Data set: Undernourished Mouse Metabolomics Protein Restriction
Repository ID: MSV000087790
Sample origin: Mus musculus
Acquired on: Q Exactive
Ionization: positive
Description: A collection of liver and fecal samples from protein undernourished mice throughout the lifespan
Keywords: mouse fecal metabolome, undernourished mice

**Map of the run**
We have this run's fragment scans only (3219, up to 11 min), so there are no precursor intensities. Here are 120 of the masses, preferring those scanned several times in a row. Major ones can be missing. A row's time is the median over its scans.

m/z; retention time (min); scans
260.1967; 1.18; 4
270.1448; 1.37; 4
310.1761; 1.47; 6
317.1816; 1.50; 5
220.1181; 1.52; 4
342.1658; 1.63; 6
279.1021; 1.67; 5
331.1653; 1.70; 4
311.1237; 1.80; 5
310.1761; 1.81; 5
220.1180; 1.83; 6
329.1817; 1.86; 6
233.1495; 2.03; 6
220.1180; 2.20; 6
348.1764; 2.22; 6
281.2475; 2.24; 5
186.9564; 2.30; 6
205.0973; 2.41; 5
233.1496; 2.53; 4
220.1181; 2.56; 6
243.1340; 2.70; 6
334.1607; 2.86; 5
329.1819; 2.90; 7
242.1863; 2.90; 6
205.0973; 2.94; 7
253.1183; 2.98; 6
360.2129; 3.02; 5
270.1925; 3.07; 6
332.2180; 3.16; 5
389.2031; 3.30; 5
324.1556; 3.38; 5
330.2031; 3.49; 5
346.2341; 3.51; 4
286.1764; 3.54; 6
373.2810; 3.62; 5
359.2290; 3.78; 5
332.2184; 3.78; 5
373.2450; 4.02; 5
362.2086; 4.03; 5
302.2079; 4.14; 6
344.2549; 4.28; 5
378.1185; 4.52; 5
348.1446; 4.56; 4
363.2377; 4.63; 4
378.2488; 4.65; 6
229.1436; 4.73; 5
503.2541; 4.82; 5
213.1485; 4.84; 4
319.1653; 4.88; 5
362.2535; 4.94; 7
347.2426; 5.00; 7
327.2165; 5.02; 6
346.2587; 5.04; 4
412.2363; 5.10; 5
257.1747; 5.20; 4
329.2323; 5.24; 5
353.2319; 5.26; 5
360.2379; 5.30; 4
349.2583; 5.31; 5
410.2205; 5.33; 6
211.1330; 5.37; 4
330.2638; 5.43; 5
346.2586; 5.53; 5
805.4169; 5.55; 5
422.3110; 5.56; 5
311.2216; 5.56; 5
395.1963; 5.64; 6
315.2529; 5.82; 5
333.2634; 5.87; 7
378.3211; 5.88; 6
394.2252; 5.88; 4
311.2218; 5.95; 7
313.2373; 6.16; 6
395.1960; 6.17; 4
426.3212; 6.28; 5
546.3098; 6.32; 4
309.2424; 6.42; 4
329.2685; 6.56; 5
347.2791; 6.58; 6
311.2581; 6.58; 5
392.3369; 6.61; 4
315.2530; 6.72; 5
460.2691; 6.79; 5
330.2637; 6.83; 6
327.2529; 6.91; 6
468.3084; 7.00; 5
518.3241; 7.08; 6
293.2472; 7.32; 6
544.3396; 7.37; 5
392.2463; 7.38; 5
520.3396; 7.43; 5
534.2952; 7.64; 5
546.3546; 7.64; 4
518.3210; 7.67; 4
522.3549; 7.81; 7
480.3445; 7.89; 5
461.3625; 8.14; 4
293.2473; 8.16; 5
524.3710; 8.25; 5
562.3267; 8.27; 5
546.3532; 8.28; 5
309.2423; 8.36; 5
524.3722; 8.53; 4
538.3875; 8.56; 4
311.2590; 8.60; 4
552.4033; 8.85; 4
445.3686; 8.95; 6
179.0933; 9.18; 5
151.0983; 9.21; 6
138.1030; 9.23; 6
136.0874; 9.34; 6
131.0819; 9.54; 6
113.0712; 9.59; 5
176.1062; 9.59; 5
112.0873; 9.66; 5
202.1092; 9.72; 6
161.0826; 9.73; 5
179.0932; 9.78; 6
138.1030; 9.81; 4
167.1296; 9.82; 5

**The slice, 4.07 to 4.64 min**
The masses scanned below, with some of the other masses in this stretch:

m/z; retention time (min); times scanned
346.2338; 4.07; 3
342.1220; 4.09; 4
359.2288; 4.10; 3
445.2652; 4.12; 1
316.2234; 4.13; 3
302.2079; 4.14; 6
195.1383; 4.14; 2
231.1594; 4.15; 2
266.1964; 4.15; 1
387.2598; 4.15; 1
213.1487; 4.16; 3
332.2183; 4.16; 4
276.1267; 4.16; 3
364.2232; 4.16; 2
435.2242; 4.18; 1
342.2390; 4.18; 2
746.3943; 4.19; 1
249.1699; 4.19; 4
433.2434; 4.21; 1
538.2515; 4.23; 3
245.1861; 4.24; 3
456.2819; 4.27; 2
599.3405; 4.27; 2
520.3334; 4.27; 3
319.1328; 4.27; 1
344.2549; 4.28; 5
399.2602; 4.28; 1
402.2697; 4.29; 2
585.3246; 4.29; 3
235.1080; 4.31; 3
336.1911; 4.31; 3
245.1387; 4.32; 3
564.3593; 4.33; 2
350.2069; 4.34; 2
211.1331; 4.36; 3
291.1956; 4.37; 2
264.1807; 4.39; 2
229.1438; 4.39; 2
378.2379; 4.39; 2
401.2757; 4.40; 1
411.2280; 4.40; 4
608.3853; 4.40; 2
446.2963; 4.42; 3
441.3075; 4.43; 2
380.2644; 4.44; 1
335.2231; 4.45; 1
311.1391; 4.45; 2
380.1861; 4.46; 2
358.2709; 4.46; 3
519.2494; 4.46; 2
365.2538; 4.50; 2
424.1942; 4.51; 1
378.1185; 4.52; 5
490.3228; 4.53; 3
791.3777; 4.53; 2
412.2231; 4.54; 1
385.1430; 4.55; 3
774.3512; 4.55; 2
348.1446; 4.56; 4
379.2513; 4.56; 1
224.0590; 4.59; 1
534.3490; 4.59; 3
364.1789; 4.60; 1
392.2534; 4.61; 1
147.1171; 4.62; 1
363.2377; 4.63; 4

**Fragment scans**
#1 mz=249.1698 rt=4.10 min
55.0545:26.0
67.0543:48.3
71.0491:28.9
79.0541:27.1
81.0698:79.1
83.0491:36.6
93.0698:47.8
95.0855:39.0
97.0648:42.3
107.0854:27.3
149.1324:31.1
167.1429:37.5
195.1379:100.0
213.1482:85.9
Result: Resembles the [M+H]+ spectrum of 12-Hydroxy lauric acid (O=C(O)CCCCCCCCCCCO, m/z 217.1798); the precursor differs by +O2. Formula C12H24O5, [M+H]+. The formula is firmer than the structure.
Peak formulas, by exact mass:
55.0545: C4H7+
67.0543: C5H7+
71.0491: C4H7O+
79.0541: C6H7+
81.0698: C6H9+
83.0491: C5H7O+
93.0698: C7H9+
95.0855: C7H11+
97.0648: C6H9O+
107.0854: C8H11+
195.1379: C12H19O2+
213.1482: C12H21O3+

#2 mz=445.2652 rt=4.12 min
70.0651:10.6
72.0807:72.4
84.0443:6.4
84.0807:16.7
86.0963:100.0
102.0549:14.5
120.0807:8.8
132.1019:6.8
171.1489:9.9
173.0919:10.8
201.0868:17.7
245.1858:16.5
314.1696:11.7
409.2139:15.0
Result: Ion C20H37N4O7+, likely [M+H]+ of C20H36N4O7; structure open.
Peak formulas, by exact mass:
70.0651: C4H8N+
72.0807: C4H10N+
84.0443: C4H6NO+
84.0807: C5H10N+
86.0963: C5H12N+
102.0549: C4H8NO2+
120.0807: C8H10N+
132.1019: C6H14NO2+
171.1489: C9H19N2O+
173.0919: C7H13N2O3+
201.0868: C8H13N2O4+
245.1858: C12H25N2O3+
314.1696: C14H24N3O5+

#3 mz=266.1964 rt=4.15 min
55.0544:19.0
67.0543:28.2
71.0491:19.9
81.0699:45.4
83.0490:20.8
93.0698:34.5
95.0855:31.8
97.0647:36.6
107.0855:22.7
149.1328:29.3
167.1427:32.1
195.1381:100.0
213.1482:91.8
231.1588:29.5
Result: Appears at about the same time as scan 1, and together they fit one molecule, C12H24O5, as [M+H]+ there and [M+NH4]+ here. So this ion is probably C12H28NO5+.
Peak formulas, by exact mass:
55.0544: C4H7+
67.0543: C5H7+
71.0491: C4H7O+
81.0699: C6H9+
83.0490: C5H7O+
93.0698: C7H9+
95.0855: C7H11+
97.0647: C6H9O+
107.0855: C8H11+
149.1328: C11H17+
167.1427: C11H19O+
195.1381: C12H19O2+
213.1482: C12H21O3+
231.1588: C12H23O4+
Chance of each structure for C12H24O5 [M+NH4]+:
14% O=C(O)CCCCCCCCC(O)C(O)CO (in silico)
9% 12,12,12-trihydroxydodecanoic acid, O=C(O)CCCCCCCCCCC(O)(O)O
77% none of these

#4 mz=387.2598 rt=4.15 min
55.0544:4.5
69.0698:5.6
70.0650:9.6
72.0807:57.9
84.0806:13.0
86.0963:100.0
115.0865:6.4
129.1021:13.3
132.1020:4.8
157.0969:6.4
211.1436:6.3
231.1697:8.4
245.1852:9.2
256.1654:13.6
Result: Ion C18H35N4O5+, likely [M+H]+ of C18H34N4O5; structure open. Class: Polypeptides.
Peak formulas, by exact mass:
55.0544: C4H7+
69.0698: C5H9+
70.0650: C4H8N+
72.0807: C4H10N+
84.0806: C5H10N+
86.0963: C5H12N+
115.0865: C5H11N2O+
129.1021: C6H13N2O+
132.1020: C6H14NO2+
157.0969: C7H13N2O2+
211.1436: C11H19N2O2+
231.1697: C11H23N2O3+
245.1852: C12H25N2O3+
256.1654: C12H22N3O3+
Chance of each structure for C18H34N4O5 [M+H]+:
8% CCC(C)C(NC(=O)C(NC(=O)C(NC(=O)CN)C(C)C)C(C)C)C(=O)O (in silico)
3% CC(C)CC(NC(=O)C(NC(=O)C(NC(=O)CN)C(C)C)C(C)C)C(=O)O (in silico)
89% none of these

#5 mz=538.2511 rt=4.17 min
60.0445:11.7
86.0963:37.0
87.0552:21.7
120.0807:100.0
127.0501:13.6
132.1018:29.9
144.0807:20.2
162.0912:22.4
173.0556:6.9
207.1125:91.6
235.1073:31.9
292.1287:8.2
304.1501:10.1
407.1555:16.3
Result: Ion C24H36N5O9+, likely [M+H]+ of C24H35N5O9; structure open.
Peak formulas, by exact mass:
60.0445: C2H6NO+
86.0963: C5H12N+
87.0552: C3H7N2O+
120.0807: C8H10N+
127.0501: C5H7N2O2+
132.1018: C6H14NO2+
144.0807: C10H10N+
162.0912: C10H12NO+
173.0556: C6H9N2O4+
207.1125: C11H15N2O2+
235.1073: C12H15N2O3+
292.1287: C14H18N3O4+
304.1501: C12H22N3O6+
407.1555: C18H23N4O7+
Chance of each structure for C24H35N5O9 [M+H]+:
10% CC(C)CC(NC(=O)C(CC(=O)O)NC(=O)CNC(=O)C(Cc1ccccc1)NC(=O)C(N)CO)C(=O)O (in silico)
3% CCC(C)C(NC(=O)C(CC(=O)O)NC(=O)CNC(=O)C(Cc1ccccc1)NC(=O)C(N)CO)C(=O)O (in silico)
87% none of these

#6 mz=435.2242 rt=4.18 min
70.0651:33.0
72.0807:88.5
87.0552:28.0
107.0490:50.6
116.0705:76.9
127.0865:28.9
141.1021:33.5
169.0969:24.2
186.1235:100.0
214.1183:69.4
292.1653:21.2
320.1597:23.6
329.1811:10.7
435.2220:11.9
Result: Ion C21H31N4O6+, likely [M+H]+ of C21H30N4O6; structure open.
Peak formulas, by exact mass:
70.0651: C4H8N+
72.0807: C4H10N+
87.0552: C3H7N2O+
107.0490: C7H7O+
116.0705: C5H10NO2+
127.0865: C6H11N2O+
141.1021: C7H13N2O+
169.0969: C8H13N2O2+
186.1235: C8H16N3O2+
214.1183: C9H16N3O3+
292.1653: C15H22N3O3+
320.1597: C16H22N3O4+
329.1811: C14H25N4O5+
435.2220: C21H31N4O6+ (precursor)

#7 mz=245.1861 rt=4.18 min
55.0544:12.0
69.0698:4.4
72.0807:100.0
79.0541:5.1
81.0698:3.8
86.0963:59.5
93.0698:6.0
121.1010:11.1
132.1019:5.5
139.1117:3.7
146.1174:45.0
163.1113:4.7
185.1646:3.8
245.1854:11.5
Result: Ion formula C12H25N2O3+; adduct and structure open.
Peak formulas, by exact mass:
55.0544: C4H7+
69.0698: C5H9+
72.0807: C4H10N+
79.0541: C6H7+
86.0963: C5H12N+
93.0698: C7H9+
121.1010: C9H13+
132.1019: C6H14NO2+
146.1174: C7H16NO2+
163.1113: C11H15O+
245.1854: C12H25N2O3+ (precursor)

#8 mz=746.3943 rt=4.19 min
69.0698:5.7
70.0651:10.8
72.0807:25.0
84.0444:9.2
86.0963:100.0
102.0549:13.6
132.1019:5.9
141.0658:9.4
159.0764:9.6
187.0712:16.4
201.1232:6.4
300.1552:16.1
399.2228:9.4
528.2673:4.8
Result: Ion C32H56N7O13+, likely [M+H]+ of C32H55N7O13; structure open.
Peak formulas, by exact mass:
69.0698: C5H9+
70.0651: C4H8N+
72.0807: C4H10N+
84.0444: C4H6NO+
86.0963: C5H12N+
102.0549: C4H8NO2+
132.1019: C6H14NO2+
141.0658: C6H9N2O2+
159.0764: C6H11N2O3+
187.0712: C7H11N2O4+
201.1232: C9H17N2O3+

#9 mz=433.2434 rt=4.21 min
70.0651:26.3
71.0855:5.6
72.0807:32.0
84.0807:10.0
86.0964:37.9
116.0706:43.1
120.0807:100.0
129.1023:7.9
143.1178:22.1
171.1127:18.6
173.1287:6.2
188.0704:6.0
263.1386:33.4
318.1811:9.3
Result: Ion C22H33N4O5+, likely [M+H]+ of C22H32N4O5; structure open.
Peak formulas, by exact mass:
70.0651: C4H8N+
71.0855: C5H11+
72.0807: C4H10N+
84.0807: C5H10N+
86.0964: C5H12N+
116.0706: C5H10NO2+
120.0807: C8H10N+
129.1023: C6H13N2O+
143.1178: C7H15N2O+
171.1127: C8H15N2O2+
173.1287: C8H17N2O2+
188.0704: C11H10NO2+
263.1386: C14H19N2O3+
318.1811: C17H24N3O3+
Chance of each structure for C22H32N4O5 [M+H]+:
14% CC(N)C(=O)NC(C(=O)NC(Cc1ccccc1)C(=O)N1CCCC1C(=O)O)C(C)C (in silico)
86% none of these

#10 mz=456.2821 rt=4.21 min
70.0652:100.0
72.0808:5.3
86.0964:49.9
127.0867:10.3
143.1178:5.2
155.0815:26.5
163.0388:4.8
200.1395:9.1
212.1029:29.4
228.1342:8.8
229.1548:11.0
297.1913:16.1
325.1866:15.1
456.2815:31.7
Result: Ion C21H38N5O6+, likely [M+H]+ of C21H37N5O6; structure open.
Peak formulas, by exact mass:
70.0652: C4H8N+
72.0808: C4H10N+
86.0964: C5H12N+
127.0867: C6H11N2O+
143.1178: C7H15N2O+
155.0815: C7H11N2O2+
163.0388: C9H7O3+
200.1395: C9H18N3O2+
212.1029: C9H14N3O3+
228.1342: C10H18N3O3+
229.1548: C11H21N2O3+
297.1913: C14H25N4O3+
325.1866: C15H25N4O4+
456.2815: C21H38N5O6+ (precursor)

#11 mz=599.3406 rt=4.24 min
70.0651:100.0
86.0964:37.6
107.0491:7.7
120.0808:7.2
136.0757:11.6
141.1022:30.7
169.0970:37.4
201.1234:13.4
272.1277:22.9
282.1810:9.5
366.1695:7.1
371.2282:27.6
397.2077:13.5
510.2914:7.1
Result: Ion C27H47N6O9+, likely [M+H]+ of C27H46N6O9; structure open.
Peak formulas, by exact mass:
70.0651: C4H8N+
86.0964: C5H12N+
107.0491: C7H7O+
120.0808: C8H10N+
136.0757: C8H10NO+
141.1022: C7H13N2O+
169.0970: C8H13N2O2+
201.1234: C9H17N2O3+
272.1277: C16H18NO3+
282.1810: C14H24N3O3+
397.2077: C18H29N4O6+
510.2914: C24H40N5O7+

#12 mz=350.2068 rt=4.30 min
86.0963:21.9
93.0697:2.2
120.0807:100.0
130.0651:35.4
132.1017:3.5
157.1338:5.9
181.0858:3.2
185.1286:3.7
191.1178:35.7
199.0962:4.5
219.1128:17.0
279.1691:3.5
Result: Ion C18H28N3O4+, likely [M+H]+ of C18H27N3O4; structure open.
Peak formulas, by exact mass:
86.0963: C5H12N+
120.0807: C8H10N+
130.0651: C9H8N+
157.1338: C8H17N2O+
191.1178: C11H15N2O+
199.0962: C10H15O4+
219.1128: C12H15N2O2+
Chance of each structure for C18H27N3O4 [M+H]+:
16% Ala-Phe-Leu, CC(C)CC(NC(=O)C(Cc1ccccc1)NC(=O)C(C)N)C(=O)O
12% Ala-Phe-Ile, CCC(C)C(NC(=O)C(Cc1ccccc1)NC(=O)C(C)N)C(=O)O
72% none of these

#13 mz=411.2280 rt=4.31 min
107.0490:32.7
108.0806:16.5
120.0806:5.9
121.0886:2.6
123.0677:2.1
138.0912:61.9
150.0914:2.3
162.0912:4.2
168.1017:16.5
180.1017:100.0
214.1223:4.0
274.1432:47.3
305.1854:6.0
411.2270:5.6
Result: Ion C24H31N2O4+, likely [M+H]+ of C24H30N2O4; structure open.
Peak formulas, by exact mass:
107.0490: C7H7O+
108.0806: C7H10N+
120.0806: C8H10N+
138.0912: C8H12NO+
162.0912: C10H12NO+
168.1017: C9H14NO2+
180.1017: C10H14NO2+
274.1432: C16H20NO3+
305.1854: C17H25N2O3+
411.2270: C24H31N2O4+ (precursor)

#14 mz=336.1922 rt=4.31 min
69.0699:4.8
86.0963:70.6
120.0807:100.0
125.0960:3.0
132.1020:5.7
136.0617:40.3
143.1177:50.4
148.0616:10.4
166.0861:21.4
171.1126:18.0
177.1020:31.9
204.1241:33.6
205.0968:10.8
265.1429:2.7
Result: Ion C17H26N3O4+, likely [M+H]+ of C17H25N3O4; structure open.
Peak formulas, by exact mass:
69.0699: C5H9+
86.0963: C5H12N+
120.0807: C8H10N+
132.1020: C6H14NO2+
143.1177: C7H15N2O+
166.0861: C9H12NO2+
171.1126: C8H15N2O2+
177.1020: C10H13N2O+
205.0968: C11H13N2O2+
Chance of each structure for C17H25N3O4 [M+H]+:
22% Gly-Ile-Phe, CCC(C)C(NC(=O)CN)C(=O)NC(Cc1ccccc1)C(=O)O
19% Gly-Leu-Phe, CC(C)CC(NC(=O)CN)C(=O)NC(Cc1ccccc1)C(=O)O
59% none of these

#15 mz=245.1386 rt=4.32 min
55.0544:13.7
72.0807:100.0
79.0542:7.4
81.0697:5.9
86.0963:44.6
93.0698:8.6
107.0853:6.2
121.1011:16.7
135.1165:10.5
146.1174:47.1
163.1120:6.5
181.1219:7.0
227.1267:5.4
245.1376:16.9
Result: By mass alone: 135.1165 C10H15+, 121.1011 C9H13+, 107.0853 C8H11+, 93.0698 C7H9+, 86.0963 C5H12N+, 81.0697 C6H9+, 79.0542 C6H7+, 72.0807 C4H10N+, 55.0544 C4H7+. Often a marker: 86.0963 (leucine or isoleucine immonium); isomers are possible.

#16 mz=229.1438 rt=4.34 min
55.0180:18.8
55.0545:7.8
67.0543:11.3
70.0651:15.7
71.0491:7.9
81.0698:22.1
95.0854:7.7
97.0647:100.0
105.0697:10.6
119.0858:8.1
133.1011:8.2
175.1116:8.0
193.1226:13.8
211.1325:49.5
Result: Precursor loses H2O to 211.1325, 2 H2O to 193.1226. By mass alone: 97.0647 C6H9O+, 95.0854 C7H11+, 81.0698 C6H9+, 71.0491 C4H7O+, 70.0651 C4H8N+, 67.0543 C5H7+, 55.0545 C4H7+, 55.0180 C3H3O+. Often a marker: 70.0651 (proline immonium); isomers are possible.

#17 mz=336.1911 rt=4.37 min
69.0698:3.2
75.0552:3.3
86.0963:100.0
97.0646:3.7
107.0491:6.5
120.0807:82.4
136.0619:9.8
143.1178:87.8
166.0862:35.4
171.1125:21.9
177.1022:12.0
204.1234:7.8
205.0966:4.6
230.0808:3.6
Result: Ion C17H26N3O4+, likely [M+H]+ of C17H25N3O4; structure open.
Peak formulas, by exact mass:
86.0963: C5H12N+
107.0491: C7H7O+
120.0807: C8H10N+
143.1178: C7H15N2O+
166.0862: C9H12NO2+
171.1125: C8H15N2O2+
177.1022: C10H13N2O+
204.1234: C9H18NO4+
205.0966: C11H13N2O2+
Chance of each structure for C17H25N3O4 [M+H]+:
22% Gly-Ile-Phe, CCC(C)C(NC(=O)CN)C(=O)NC(Cc1ccccc1)C(=O)O
19% Gly-Leu-Phe, CC(C)CC(NC(=O)CN)C(=O)NC(Cc1ccccc1)C(=O)O
59% none of these

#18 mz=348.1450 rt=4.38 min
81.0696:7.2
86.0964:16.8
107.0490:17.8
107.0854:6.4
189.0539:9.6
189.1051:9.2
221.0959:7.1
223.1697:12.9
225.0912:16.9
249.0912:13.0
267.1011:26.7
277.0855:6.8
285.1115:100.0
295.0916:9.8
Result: Formula candidates: C18H22NO6+, score 0.43. By mass alone: 107.0854 C8H11+, 107.0490 C7H7O+, 86.0964 C5H12N+, 81.0696 C6H9+. Often a marker: 86.0964 (leucine or isoleucine immonium); isomers are possible.

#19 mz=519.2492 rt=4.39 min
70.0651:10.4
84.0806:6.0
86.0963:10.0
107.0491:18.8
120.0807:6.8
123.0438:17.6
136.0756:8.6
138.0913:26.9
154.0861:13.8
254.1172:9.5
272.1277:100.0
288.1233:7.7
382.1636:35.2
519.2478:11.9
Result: Best ion formula, uncertain: C30H35N2O6+.
Peak formulas, by exact mass:
70.0651: C4H8N+
84.0806: C5H10N+
86.0963: C5H12N+
107.0491: C7H7O+
120.0807: C8H10N+
123.0438: C7H7O2+
136.0756: C8H10NO+
138.0913: C8H12NO+
154.0861: C8H12NO2+
254.1172: C16H16NO2+
272.1277: C16H18NO3+
288.1233: C16H18NO4+
382.1636: C22H24NO5+
519.2478: C30H35N2O6+ (precursor)

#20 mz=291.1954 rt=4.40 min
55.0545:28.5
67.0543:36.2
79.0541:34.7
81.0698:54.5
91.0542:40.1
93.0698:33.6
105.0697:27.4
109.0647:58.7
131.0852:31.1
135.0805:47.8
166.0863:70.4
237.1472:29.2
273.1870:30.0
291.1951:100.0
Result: Ion formula C18H27O3+; adduct and structure open.
Peak formulas, by exact mass:
55.0545: C4H7+
67.0543: C5H7+
79.0541: C6H7+
81.0698: C6H9+
91.0542: C7H7+
93.0698: C7H9+
105.0697: C8H9+
109.0647: C7H9O+
131.0852: C10H11+
135.0805: C9H11O+
291.1951: C18H27O3+ (precursor)

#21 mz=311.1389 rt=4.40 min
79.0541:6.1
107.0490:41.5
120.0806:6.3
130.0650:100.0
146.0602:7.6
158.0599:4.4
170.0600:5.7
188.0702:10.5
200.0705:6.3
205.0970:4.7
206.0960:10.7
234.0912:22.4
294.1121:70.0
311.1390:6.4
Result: [M+H]+ of C18H18N2O3; a weak lead is O=C(O)C(Cc1c[nH]c2ccccc12)NCc1ccc(O)cc1 or something close to it.
Peak formulas, by exact mass:
79.0541: C6H7+
107.0490: C7H7O+
120.0806: C8H10N+
130.0650: C9H8N+
146.0602: C9H8NO+
158.0599: C10H8NO+
170.0600: C11H8NO+
188.0702: C11H10NO2+
200.0705: C12H10NO2+
205.0970: C11H13N2O2+
206.0960: C15H12N+
234.0912: C16H12NO+
294.1121: C18H16NO3+
311.1390: C18H19N2O3+ (precursor)
Chance of each structure for C18H18N2O3 [M+H]+:
28% O=C(O)C(Cc1c[nH]c2ccccc12)NCc1ccc(O)cc1
5% O=C(O)C(Cc1c[nH]c2ccccc12)NCC=Cc1ccco1
4% O=C(O)C(Cc1c[nH]c2ccccc12)NCc1ccccc1O
63% none of these

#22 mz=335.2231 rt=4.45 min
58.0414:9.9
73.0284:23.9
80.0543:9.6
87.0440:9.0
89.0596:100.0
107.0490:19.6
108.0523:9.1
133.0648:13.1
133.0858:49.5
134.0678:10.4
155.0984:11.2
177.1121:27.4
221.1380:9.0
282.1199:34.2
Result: By mass alone: 133.0858 C6H13O3+, 107.0490 C7H7O+, 89.0596 C4H9O2+, 87.0440 C4H7O2+, 73.0284 C3H5O2+. Often a marker: 133.0858 (polyethylene glycol unit), 89.0596 (polyethylene glycol unit); isomers are possible.

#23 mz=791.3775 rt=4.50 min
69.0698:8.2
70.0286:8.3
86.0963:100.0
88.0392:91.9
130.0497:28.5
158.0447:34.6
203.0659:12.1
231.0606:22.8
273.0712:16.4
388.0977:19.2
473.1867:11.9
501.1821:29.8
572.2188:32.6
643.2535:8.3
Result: Best ion formula, uncertain: C32H55N8O15+.
Peak formulas, by exact mass:
69.0698: C5H9+
70.0286: C3H4NO+
86.0963: C5H12N+
88.0392: C3H6NO2+
130.0497: C5H8NO3+
158.0447: C6H8NO4+
203.0659: C7H11N2O5+
231.0606: C8H11N2O6+
273.0712: C10H13N2O7+
572.2188: C23H34N5O12+
643.2535: C21H39N8O15+

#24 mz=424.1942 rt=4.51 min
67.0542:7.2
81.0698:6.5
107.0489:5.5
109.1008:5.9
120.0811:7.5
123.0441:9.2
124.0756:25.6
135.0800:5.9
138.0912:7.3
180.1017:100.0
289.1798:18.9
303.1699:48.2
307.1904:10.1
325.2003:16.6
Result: By mass alone: 138.0912 C8H12NO+, 124.0756 C7H10NO+, 123.0441 C7H7O2+, 120.0811 C8H10N+, 109.1008 C8H13+, 107.0489 C7H7O+, 81.0698 C6H9+, 67.0542 C5H7+.

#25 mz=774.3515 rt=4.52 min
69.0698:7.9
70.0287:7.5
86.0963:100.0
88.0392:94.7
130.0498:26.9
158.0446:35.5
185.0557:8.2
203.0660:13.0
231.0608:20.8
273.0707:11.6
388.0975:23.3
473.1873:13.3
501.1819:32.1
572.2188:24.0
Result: Ion C32H52N7O15+, likely [M+H]+ of C32H51N7O15; structure open.
Peak formulas, by exact mass:
69.0698: C5H9+
70.0287: C3H4NO+
86.0963: C5H12N+
88.0392: C3H6NO2+
130.0498: C5H8NO3+
158.0446: C6H8NO4+
185.0557: C7H9N2O4+
203.0660: C7H11N2O5+
231.0608: C8H11N2O6+
572.2188: C23H34N5O12+

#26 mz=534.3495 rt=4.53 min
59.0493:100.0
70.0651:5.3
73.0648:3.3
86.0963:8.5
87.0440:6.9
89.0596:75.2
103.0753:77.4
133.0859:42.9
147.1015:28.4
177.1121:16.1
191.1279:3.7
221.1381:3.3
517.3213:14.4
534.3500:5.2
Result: Likely COCCOCCOCCOCCOCCOCCOCCOCCOCCOCCOCCO (C23H48O12, [M+NH4]+).
Peak formulas, by exact mass:
59.0493: C3H7O+
87.0440: C4H7O2+
89.0596: C4H9O2+
103.0753: C5H11O2+
133.0859: C6H13O3+
147.1015: C7H15O3+
177.1121: C8H17O4+
517.3213: C23H49O12+
534.3500: C23H52NO12+ (precursor)
Chance of each structure for C23H48O12 [M+NH4]+:
72% COCCOCCOCCOCCOCCOCCOCCOCCOCCOCCOCCO
28% none of these

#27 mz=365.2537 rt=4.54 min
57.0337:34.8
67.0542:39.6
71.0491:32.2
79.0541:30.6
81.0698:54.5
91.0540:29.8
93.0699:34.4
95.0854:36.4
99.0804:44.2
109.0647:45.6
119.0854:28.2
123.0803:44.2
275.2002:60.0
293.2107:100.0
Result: Ion C18H37O7+, likely [M+H]+ of C18H36O7; structure open.
Peak formulas, by exact mass:
57.0337: C3H5O+
67.0542: C5H7+
71.0491: C4H7O+
79.0541: C6H7+
81.0698: C6H9+
91.0540: C7H7+
93.0699: C7H9+
95.0854: C7H11+
99.0804: C6H11O+
109.0647: C7H9O+
119.0854: C9H11+
123.0803: C8H11O+
275.2002: C18H27O2+
293.2107: C18H29O3+

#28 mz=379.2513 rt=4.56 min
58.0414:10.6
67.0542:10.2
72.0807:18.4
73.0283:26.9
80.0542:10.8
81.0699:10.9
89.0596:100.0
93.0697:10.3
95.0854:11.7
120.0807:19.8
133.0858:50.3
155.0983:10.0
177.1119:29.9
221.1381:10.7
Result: By mass alone: 133.0858 C6H13O3+, 120.0807 C8H10N+, 95.0854 C7H11+, 93.0697 C7H9+, 89.0596 C4H9O2+, 81.0699 C6H9+, 73.0283 C3H5O2+, 72.0807 C4H10N+, 67.0542 C5H7+. Often a marker: 133.0858 (polyethylene glycol unit), 120.0807 (phenylalanine immonium), 89.0596 (polyethylene glycol unit); isomers are possible.

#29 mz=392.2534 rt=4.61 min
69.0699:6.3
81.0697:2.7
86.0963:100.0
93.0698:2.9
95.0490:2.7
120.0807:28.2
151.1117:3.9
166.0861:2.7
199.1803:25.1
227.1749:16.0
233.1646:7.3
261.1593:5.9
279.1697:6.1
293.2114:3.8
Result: [M+H]+ of C21H33N3O4; a weak lead is Leu-Leu-Phe, CC(C)CC(N)C(=O)NC(CC(C)C)C(=O)NC(Cc1ccccc1)C(=O)O or something close to it. Class: Polypeptides.
Peak formulas, by exact mass:
69.0699: C5H9+
86.0963: C5H12N+
120.0807: C8H10N+
199.1803: C11H23N2O+
227.1749: C12H23N2O2+
233.1646: C14H21N2O+
261.1593: C15H21N2O2+
279.1697: C15H23N2O3+
Chance of each structure for C21H33N3O4 [M+H]+:
21% Leu-Leu-Phe, CC(C)CC(N)C(=O)NC(CC(C)C)C(=O)NC(Cc1ccccc1)C(=O)O
5% Ile-Leu-Phe, CCC(C)C(N)C(=O)NC(CC(C)C)C(=O)NC(Cc1ccccc1)C(=O)O
5% Leu-Ile-Phe, CCC(C)C(NC(=O)C(N)CC(C)C)C(=O)NC(Cc1ccccc1)C(=O)O
4% Ile-Ile-Phe, CCC(C)C(N)C(=O)NC(C(=O)NC(Cc1ccccc1)C(=O)O)C(C)CC
65% none of these

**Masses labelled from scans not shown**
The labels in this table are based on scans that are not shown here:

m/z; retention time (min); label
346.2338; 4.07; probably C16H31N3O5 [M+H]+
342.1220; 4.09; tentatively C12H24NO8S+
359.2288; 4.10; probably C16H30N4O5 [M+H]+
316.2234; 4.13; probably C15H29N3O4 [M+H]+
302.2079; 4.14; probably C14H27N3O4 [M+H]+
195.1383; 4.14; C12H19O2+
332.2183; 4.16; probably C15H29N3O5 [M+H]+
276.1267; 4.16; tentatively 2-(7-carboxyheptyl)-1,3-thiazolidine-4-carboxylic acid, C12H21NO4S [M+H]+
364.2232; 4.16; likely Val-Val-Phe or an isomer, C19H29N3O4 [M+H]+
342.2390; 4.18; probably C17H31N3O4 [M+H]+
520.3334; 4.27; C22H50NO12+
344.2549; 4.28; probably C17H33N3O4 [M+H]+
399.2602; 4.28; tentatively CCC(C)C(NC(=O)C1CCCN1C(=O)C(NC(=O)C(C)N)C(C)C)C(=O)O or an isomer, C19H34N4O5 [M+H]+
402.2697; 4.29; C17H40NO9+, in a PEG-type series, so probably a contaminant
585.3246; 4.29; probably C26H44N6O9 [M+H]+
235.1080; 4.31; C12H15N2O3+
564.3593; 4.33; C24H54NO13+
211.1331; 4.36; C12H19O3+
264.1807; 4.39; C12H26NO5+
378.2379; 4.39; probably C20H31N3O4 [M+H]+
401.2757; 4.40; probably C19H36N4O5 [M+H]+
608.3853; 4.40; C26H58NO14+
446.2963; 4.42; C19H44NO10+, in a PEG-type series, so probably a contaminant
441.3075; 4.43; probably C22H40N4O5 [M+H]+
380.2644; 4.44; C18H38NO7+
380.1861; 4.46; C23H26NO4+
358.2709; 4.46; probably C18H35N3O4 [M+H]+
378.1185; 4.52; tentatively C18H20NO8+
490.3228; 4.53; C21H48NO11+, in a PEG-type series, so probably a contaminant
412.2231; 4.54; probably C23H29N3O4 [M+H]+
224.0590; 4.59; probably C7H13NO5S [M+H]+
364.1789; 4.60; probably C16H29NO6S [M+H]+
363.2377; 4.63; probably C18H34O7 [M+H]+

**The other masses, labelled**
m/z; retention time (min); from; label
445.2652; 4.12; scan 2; probably C20H36N4O7 [M+H]+
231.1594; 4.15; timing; probably [M+H-H2O]+ of the molecule that gives 249.1699 (C12H24O5)
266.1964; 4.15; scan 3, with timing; probably [M+NH4]+ of the molecule that gives 249.1699 (C12H24O5)
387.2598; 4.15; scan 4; probably C18H34N4O5 [M+H]+
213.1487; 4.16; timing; probably [M+H-2H2O]+ of the molecule that gives 249.1699 (C12H24O5)
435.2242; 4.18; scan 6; probably C21H30N4O6 [M+H]+
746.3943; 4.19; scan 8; probably C32H55N7O13 [M+H]+
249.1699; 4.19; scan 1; probably C12H24O5 [M+H]+
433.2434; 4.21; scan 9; probably C22H32N4O5 [M+H]+
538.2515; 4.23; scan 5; probably C24H35N5O9 [M+H]+
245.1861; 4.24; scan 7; C12H25N2O3+
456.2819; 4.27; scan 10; probably C21H37N5O6 [M+H]+
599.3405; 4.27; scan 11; probably C27H46N6O9 [M+H]+
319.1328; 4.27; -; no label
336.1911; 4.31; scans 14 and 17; probably C17H25N3O4 [M+H]+
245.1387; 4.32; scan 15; no label
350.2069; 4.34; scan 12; probably C18H27N3O4 [M+H]+
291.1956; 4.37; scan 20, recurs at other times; C18H27O3+ (perhaps background, or a peak's tail)
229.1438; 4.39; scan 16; no label
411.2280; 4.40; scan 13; probably C24H30N2O4 [M+H]+
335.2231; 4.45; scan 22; no label
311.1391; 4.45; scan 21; tentatively O=C(O)C(Cc1c[nH]c2ccccc12)NCc1ccc(O)cc1 or an isomer, C18H18N2O3 [M+H]+
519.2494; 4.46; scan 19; tentatively C30H35N2O6+
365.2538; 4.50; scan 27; probably C18H36O7 [M+H]+
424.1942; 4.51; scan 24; no label
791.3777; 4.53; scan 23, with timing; probably [M+NH4]+ of the molecule that gives 774.3512 (C32H51N7O15)
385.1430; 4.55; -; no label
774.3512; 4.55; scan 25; probably C32H51N7O15 [M+H]+
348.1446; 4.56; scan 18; no label
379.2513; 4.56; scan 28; no label
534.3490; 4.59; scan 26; likely COCCOCCOCCOCCOCCOCCOCCOCCOCCOCCOCCO, C23H48O12 [M+NH4]+, usually a lab contaminant
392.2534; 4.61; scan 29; tentatively Leu-Leu-Phe or an isomer, C21H33N3O4 [M+H]+
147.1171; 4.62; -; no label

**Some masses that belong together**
- At 4.19 min, 4 masses probably come from one molecule, C12H24O5: 249.1699 [M+H]+, 266.1964 [M+NH4]+, 231.1594 [M+H-H2O]+ and 213.1487 [M+H-2H2O]+.
- At 4.55 min, 2 masses probably come from one molecule, C32H51N7O15: 774.3512 [M+H]+ and 791.3777 [M+NH4]+.